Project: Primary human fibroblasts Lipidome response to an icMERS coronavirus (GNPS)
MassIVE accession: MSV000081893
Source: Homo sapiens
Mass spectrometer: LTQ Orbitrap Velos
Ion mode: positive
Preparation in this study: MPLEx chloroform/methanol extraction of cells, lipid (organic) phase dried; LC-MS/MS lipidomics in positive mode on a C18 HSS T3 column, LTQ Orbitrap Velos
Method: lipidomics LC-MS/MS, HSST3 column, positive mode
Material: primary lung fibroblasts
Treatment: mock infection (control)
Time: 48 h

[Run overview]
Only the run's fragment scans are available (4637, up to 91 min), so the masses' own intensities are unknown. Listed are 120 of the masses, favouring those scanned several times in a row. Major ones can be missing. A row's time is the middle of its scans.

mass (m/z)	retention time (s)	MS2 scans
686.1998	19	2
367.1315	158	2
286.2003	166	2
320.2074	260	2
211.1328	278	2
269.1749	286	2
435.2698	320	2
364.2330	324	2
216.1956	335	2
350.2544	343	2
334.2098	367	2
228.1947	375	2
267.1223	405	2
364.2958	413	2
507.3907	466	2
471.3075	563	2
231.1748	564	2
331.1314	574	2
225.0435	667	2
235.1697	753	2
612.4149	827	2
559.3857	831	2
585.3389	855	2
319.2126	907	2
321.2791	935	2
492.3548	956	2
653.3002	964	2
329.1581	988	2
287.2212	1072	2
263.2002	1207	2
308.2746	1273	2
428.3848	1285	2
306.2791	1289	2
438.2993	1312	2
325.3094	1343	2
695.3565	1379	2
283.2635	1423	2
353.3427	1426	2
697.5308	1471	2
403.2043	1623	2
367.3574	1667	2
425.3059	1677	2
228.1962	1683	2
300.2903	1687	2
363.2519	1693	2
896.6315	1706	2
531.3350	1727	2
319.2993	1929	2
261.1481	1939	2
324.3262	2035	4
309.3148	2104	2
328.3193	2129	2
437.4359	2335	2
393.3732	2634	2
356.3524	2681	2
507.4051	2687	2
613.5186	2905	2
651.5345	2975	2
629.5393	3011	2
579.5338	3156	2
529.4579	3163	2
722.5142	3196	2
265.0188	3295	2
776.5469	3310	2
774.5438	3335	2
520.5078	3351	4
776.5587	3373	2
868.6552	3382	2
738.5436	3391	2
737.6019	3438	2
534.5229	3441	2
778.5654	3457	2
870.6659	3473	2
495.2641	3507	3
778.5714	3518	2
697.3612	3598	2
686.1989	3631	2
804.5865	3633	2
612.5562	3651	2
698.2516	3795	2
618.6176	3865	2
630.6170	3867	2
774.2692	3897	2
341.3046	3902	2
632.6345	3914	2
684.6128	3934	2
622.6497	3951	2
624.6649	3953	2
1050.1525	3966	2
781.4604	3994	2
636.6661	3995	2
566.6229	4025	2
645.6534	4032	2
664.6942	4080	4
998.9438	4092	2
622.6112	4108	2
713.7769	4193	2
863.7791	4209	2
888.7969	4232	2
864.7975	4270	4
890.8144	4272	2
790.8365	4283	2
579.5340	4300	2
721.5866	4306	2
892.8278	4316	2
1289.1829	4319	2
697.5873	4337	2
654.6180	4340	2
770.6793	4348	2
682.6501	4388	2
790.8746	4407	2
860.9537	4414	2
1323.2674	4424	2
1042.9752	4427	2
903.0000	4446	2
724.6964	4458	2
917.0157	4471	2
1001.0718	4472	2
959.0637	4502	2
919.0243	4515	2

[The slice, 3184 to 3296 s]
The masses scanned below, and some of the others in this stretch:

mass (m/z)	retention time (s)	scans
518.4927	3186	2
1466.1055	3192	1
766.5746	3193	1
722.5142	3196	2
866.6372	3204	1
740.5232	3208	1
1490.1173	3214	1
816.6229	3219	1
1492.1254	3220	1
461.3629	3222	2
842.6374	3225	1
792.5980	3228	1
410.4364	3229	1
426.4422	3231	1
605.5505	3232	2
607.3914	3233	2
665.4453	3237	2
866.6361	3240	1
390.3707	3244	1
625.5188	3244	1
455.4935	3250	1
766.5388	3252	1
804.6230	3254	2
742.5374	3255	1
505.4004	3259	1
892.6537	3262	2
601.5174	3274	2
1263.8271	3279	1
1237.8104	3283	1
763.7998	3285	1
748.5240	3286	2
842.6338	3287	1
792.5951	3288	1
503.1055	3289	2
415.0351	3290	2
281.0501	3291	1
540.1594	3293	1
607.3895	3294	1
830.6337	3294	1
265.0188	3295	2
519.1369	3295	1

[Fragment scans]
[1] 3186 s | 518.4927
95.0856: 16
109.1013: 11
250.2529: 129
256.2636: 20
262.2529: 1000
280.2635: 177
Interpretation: C34H64NO2+; most likely C34H65NO3 as [M+H-H2O]+. No structure assigned. Confidence 0.96.
Peaks: 250.2529 = C17H32N+ | 262.2529 = C18H32N+ | 280.2635 = C18H34NO+

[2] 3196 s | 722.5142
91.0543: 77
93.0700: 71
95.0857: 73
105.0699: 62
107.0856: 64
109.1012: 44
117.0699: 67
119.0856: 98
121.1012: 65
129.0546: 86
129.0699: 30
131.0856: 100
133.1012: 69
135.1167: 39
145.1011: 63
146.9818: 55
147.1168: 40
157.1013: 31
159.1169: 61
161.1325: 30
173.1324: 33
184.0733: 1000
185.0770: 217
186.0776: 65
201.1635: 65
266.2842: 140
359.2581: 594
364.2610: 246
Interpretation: Composition C41H73NO7P+; not identified further. Confidence 0.96. Class: Glycerophospholipids.
Peaks: 91.0543 = C7H7+ | 93.0700 = C7H9+ | 95.0857 = C7H11+ | 105.0699 = C8H9+ | 107.0856 = C8H11+ | 109.1012 = C8H13+ | 117.0699 = C9H9+ | 119.0856 = C9H11+ | 121.1012 = C9H13+ | 129.0546 = C6H9O3+ | 131.0856 = C10H11+ | 133.1012 = C10H13+ | 145.1011 = C11H13+ | 159.1169 = C12H15+ | 184.0733 = C5H15NO4P+ | 201.1635 = C15H21+ | 266.2842 = C18H36N+ | 359.2581 = C23H35O3+

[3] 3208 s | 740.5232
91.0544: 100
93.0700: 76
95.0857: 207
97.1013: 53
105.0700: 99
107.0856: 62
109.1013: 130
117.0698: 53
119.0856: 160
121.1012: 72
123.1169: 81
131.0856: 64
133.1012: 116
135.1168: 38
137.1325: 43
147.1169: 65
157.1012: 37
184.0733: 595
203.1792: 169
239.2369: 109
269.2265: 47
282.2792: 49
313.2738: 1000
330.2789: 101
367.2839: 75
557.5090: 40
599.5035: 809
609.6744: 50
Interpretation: Composition C41H75NO8P+; not identified further. Confidence 1.00. Class: Glycerophospholipids.
Peaks: 91.0544 = C7H7+ | 93.0700 = C7H9+ | 95.0857 = C7H11+ | 97.1013 = C7H13+ | 105.0700 = C8H9+ | 107.0856 = C8H11+ | 109.1013 = C8H13+ | 117.0698 = C9H9+ | 119.0856 = C9H11+ | 121.1012 = C9H13+ | 123.1169 = C9H15+ | 131.0856 = C10H11+ | 133.1012 = C10H13+ | 137.1325 = C10H17+ | 147.1169 = C11H15+ | 184.0733 = C5H15NO4P+ | 203.1792 = C15H23+ | 239.2369 = C16H31O+ | 269.2265 = C20H29+ | 282.2792 = C18H36NO+ | 313.2738 = C19H37O3+ | 330.2789 = C22H36NO+ | 367.2839 = C22H39O4+ | 599.5035 = C39H67O4+ (loss of C2H8NO4P)

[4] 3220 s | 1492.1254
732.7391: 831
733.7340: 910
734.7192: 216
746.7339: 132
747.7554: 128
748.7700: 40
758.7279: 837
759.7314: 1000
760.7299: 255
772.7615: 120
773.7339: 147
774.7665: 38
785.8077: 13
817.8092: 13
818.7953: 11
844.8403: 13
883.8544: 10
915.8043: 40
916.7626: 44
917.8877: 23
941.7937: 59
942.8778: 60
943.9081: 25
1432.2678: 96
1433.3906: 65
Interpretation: Ion formula probably C82H161N2O16P2+. Another ion of the same compound would help confirm this. Much of the strong signal is not assigned to this ion.

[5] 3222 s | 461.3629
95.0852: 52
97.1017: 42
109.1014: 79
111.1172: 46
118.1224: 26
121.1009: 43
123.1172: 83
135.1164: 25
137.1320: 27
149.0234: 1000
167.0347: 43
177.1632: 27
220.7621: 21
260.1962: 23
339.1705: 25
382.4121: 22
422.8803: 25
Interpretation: Composition C29H49O4+; not identified further. Confidence 0.98. Class: Benzene and substituted derivatives.
Peaks: 95.0852 = C7H11+ | 97.1017 = C7H13+ | 109.1014 = C8H13+ | 111.1172 = C8H15+ | 121.1009 = C9H13+ | 123.1172 = C9H15+ | 149.0234 = C8H5O3+ | 167.0347 = C8H7O4+

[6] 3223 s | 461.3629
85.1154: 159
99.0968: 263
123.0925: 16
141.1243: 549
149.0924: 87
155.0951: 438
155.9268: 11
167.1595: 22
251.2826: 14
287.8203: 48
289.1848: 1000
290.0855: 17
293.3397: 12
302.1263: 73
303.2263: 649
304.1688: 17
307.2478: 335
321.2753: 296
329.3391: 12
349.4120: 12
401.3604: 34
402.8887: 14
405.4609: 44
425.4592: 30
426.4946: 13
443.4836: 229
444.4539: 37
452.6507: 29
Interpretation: Composition C29H49O4+; not identified further. A better scan would help confirm this. Much of the strong signal is not assigned to this ion.

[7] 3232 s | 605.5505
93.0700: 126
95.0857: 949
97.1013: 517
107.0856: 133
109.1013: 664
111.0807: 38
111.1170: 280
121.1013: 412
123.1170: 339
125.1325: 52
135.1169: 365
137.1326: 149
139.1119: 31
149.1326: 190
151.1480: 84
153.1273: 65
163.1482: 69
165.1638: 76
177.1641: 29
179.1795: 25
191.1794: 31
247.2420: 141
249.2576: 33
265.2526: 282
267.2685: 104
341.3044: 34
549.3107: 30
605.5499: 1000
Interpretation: Composition C39H73O4+; not identified further. Confidence 0.96. Class: Glycerolipids.
Peaks: 93.0700 = C7H9+ | 95.0857 = C7H11+ | 97.1013 = C7H13+ | 107.0856 = C8H11+ | 109.1013 = C8H13+ | 111.0807 = C7H11O+ | 111.1170 = C8H15+ | 121.1013 = C9H13+ | 123.1170 = C9H15+ | 125.1325 = C9H17+ | 135.1169 = C10H15+ | 137.1326 = C10H17+ | 149.1326 = C11H17+ | 151.1480 = C11H19+ | 153.1273 = C10H17O+ | 163.1482 = C12H19+ | 165.1638 = C12H21+ | 247.2420 = C18H31+ | 265.2526 = C18H33O+ | 267.2685 = C18H35O+ | 605.5499 = precursor

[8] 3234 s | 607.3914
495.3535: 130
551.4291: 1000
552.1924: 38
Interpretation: Ion formula probably C38H56O4P+. A better scan would help confirm this. Much of the strong signal is not assigned to this ion.

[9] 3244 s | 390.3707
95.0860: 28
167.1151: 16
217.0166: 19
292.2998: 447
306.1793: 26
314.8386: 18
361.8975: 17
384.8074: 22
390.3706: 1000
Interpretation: Fragments with one fitting formula: 95.0860 C7H11+. Tentative formulas, best first: C26H48NO+, score 0.36. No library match.

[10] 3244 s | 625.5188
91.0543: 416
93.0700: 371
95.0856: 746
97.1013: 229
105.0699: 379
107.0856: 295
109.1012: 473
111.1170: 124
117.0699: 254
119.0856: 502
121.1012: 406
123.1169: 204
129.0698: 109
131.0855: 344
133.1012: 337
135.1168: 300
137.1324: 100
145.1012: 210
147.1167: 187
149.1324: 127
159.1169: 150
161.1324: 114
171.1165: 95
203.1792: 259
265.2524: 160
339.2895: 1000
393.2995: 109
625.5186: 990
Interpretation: C41H69O4+; most likely C41H70O5 as [M+H-H2O]+. No structure assigned. Confidence 0.98. Class: Glycerolipids.
Peaks: 91.0543 = C7H7+ | 93.0700 = C7H9+ | 95.0856 = C7H11+ | 97.1013 = C7H13+ | 105.0699 = C8H9+ | 107.0856 = C8H11+ | 109.1012 = C8H13+ | 111.1170 = C8H15+ | 117.0699 = C9H9+ | 119.0856 = C9H11+ | 121.1012 = C9H13+ | 123.1169 = C9H15+ | 129.0698 = C10H9+ | 131.0855 = C10H11+ | 133.1012 = C10H13+ | 135.1168 = C10H15+ | 137.1324 = C10H17+ | 145.1012 = C11H13+ | 147.1167 = C11H15+ | 149.1324 = C11H17+ | 159.1169 = C12H15+ | 161.1324 = C12H17+ | 171.1165 = C13H15+ | 203.1792 = C15H23+ | 265.2524 = C18H33O+ | 339.2895 = C21H39O3+ | 393.2995 = C24H41O4+ | 625.5186 = precursor

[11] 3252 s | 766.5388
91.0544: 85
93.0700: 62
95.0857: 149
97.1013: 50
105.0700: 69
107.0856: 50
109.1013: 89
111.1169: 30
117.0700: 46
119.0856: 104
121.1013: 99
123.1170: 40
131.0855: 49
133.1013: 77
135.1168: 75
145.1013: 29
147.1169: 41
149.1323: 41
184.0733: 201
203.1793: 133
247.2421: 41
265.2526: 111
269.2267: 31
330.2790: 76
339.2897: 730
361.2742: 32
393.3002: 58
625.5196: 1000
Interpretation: Composition C43H77NO8P+; not identified further. Confidence 1.00. Class: Glycerophospholipids.
Peaks: 91.0544 = C7H7+ | 93.0700 = C7H9+ | 95.0857 = C7H11+ | 97.1013 = C7H13+ | 105.0700 = C8H9+ | 107.0856 = C8H11+ | 109.1013 = C8H13+ | 117.0700 = C9H9+ | 119.0856 = C9H11+ | 121.1013 = C9H13+ | 131.0855 = C10H11+ | 133.1013 = C10H13+ | 135.1168 = C10H15+ | 147.1169 = C11H15+ | 149.1323 = C11H17+ | 184.0733 = C5H15NO4P+ | 203.1793 = C15H23+ | 247.2421 = C18H31+ | 265.2526 = C18H33O+ | 330.2790 = C22H36NO+ | 339.2897 = C21H39O3+ | 393.3002 = C24H41O4+ | 625.5196 = C41H69O4+ (loss of C2H8NO4P)

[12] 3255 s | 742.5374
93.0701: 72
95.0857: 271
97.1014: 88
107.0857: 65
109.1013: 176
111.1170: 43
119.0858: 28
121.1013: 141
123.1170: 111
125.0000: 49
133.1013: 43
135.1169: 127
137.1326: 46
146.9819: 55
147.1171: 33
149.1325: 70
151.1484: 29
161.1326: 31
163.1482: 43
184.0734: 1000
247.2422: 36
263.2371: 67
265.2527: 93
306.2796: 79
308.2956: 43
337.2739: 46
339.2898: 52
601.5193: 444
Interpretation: Composition C41H77NO8P+; not identified further. Confidence 1.00. Class: Glycerophospholipids.
Peaks: 93.0701 = C7H9+ | 95.0857 = C7H11+ | 97.1014 = C7H13+ | 107.0857 = C8H11+ | 109.1013 = C8H13+ | 111.1170 = C8H15+ | 121.1013 = C9H13+ | 123.1170 = C9H15+ | 125.0000 = C2H6O4P+ | 133.1013 = C10H13+ | 135.1169 = C10H15+ | 137.1326 = C10H17+ | 149.1325 = C11H17+ | 163.1482 = C12H19+ | 184.0734 = C5H15NO4P+ | 263.2371 = C18H31O+ | 265.2527 = C18H33O+ | 306.2796 = C20H36NO+ | 308.2956 = C20H38NO+ | 337.2739 = C21H37O3+ | 339.2898 = C21H39O3+ | 601.5193 = C39H69O4+ (loss of C2H8NO4P)

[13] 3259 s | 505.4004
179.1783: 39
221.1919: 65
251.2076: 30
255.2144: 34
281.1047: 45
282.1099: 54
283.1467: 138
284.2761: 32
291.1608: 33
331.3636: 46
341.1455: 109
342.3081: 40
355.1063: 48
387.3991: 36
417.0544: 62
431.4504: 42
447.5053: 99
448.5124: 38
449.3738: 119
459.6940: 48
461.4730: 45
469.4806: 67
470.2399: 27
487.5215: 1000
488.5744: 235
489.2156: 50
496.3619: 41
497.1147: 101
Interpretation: Ion formula probably C30H53N2O4+. A better scan would help confirm this. Much of the strong signal is not assigned to this ion.

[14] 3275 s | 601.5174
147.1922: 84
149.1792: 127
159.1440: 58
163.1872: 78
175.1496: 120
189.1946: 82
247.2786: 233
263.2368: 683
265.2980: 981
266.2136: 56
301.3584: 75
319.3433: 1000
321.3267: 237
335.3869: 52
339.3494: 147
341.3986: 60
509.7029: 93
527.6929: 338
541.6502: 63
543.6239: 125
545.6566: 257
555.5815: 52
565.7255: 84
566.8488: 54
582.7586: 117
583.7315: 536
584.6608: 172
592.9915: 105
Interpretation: Ion formula probably C39H69O4+.

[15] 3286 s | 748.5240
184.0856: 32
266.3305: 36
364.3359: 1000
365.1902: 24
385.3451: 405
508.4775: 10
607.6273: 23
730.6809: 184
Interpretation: A weak lead: PE 38:5, C43H76NO8P, [M+H-H2O]+. Confidence 0.51.
Peaks: 385.3451 = C27H45O+

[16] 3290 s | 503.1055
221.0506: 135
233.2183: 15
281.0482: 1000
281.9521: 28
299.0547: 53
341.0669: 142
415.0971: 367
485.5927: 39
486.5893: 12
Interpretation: Reads as siloxane background ion. A better scan would help confirm this. Confidence 0.93.

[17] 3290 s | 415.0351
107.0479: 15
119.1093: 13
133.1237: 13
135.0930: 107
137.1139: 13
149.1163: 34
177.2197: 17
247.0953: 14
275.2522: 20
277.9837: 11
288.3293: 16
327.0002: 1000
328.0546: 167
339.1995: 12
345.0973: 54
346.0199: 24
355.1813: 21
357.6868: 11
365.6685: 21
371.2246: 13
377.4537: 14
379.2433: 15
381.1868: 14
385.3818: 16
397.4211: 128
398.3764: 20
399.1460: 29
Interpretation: Reads as inorganic or metal-containing ion. A better scan would help confirm this. Confidence 0.78.

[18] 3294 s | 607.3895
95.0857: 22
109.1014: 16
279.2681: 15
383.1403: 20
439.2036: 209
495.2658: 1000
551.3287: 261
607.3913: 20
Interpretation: C38H56O4P+; most likely C38H55O4P as [M+H]+. No structure assigned. A better scan would help confirm this. Confidence 0.82.
Structure candidates for C38H55O4P [M+H]+, most likely first: CC(C)(C)c1ccc(OP(=O)(Oc2ccc(C(C)(C)C)cc2C(C)(C)C)Oc2ccc(C(C)(C)C)cc2C(C)(C)C)cc1 (in silico) (0.13) | (2-tert-butylphenyl) bis(2,4-ditert-butylphenyl) phosphate, CC(C)(C)c1ccc(OP(=O)(Oc2ccccc2C(C)(C)C)Oc2ccc(C(C)(C)C)cc2C(C)(C)C)c(C(C)(C)C)c1 (0.03) | none of these (0.84)
Peaks: 439.2036 = C26H32O4P+ (loss of C12H24) | 495.2658 = C30H40O4P+ (loss of C8H16) | 551.3287 = C34H48O4P+ (loss of C4H8) | 607.3913 = precursor

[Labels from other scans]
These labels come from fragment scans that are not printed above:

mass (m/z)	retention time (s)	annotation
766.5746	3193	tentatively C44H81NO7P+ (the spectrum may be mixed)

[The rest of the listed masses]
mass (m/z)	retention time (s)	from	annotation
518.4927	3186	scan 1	probably C34H65NO3 [M+H-H2O]+
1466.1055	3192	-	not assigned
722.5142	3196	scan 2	C41H73NO7P+
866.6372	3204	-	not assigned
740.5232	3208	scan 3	C41H75NO8P+
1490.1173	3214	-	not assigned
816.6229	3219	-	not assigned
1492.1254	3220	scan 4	tentatively C82H161N2O16P2+ (the spectrum may be mixed)
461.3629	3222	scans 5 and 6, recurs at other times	C29H49O4+ (perhaps background, or a peak's tail)
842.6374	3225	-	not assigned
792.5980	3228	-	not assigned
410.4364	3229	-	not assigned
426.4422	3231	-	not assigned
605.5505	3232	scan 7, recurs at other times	C39H73O4+ (perhaps background, or a peak's tail)
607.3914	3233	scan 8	tentatively C38H56O4P+ (the spectrum may be mixed)
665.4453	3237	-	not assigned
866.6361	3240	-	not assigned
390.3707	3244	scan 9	not assigned
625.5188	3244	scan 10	probably C41H70O5 [M+H-H2O]+
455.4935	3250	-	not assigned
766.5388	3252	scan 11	C43H77NO8P+
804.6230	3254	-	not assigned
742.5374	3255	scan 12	C41H77NO8P+
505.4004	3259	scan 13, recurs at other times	tentatively C30H53N2O4+ (the spectrum may be mixed) (perhaps background, or a peak's tail)
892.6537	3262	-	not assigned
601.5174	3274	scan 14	tentatively C39H69O4+
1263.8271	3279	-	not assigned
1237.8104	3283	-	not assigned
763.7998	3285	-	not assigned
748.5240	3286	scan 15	tentatively PE 38:5, C43H76NO8P [M+H-H2O]+
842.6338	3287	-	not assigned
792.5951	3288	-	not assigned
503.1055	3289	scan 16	probably a siloxane background ion
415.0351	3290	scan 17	probably an inorganic or metal-containing ion
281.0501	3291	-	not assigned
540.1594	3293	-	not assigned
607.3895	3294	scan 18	probably C38H55O4P [M+H]+
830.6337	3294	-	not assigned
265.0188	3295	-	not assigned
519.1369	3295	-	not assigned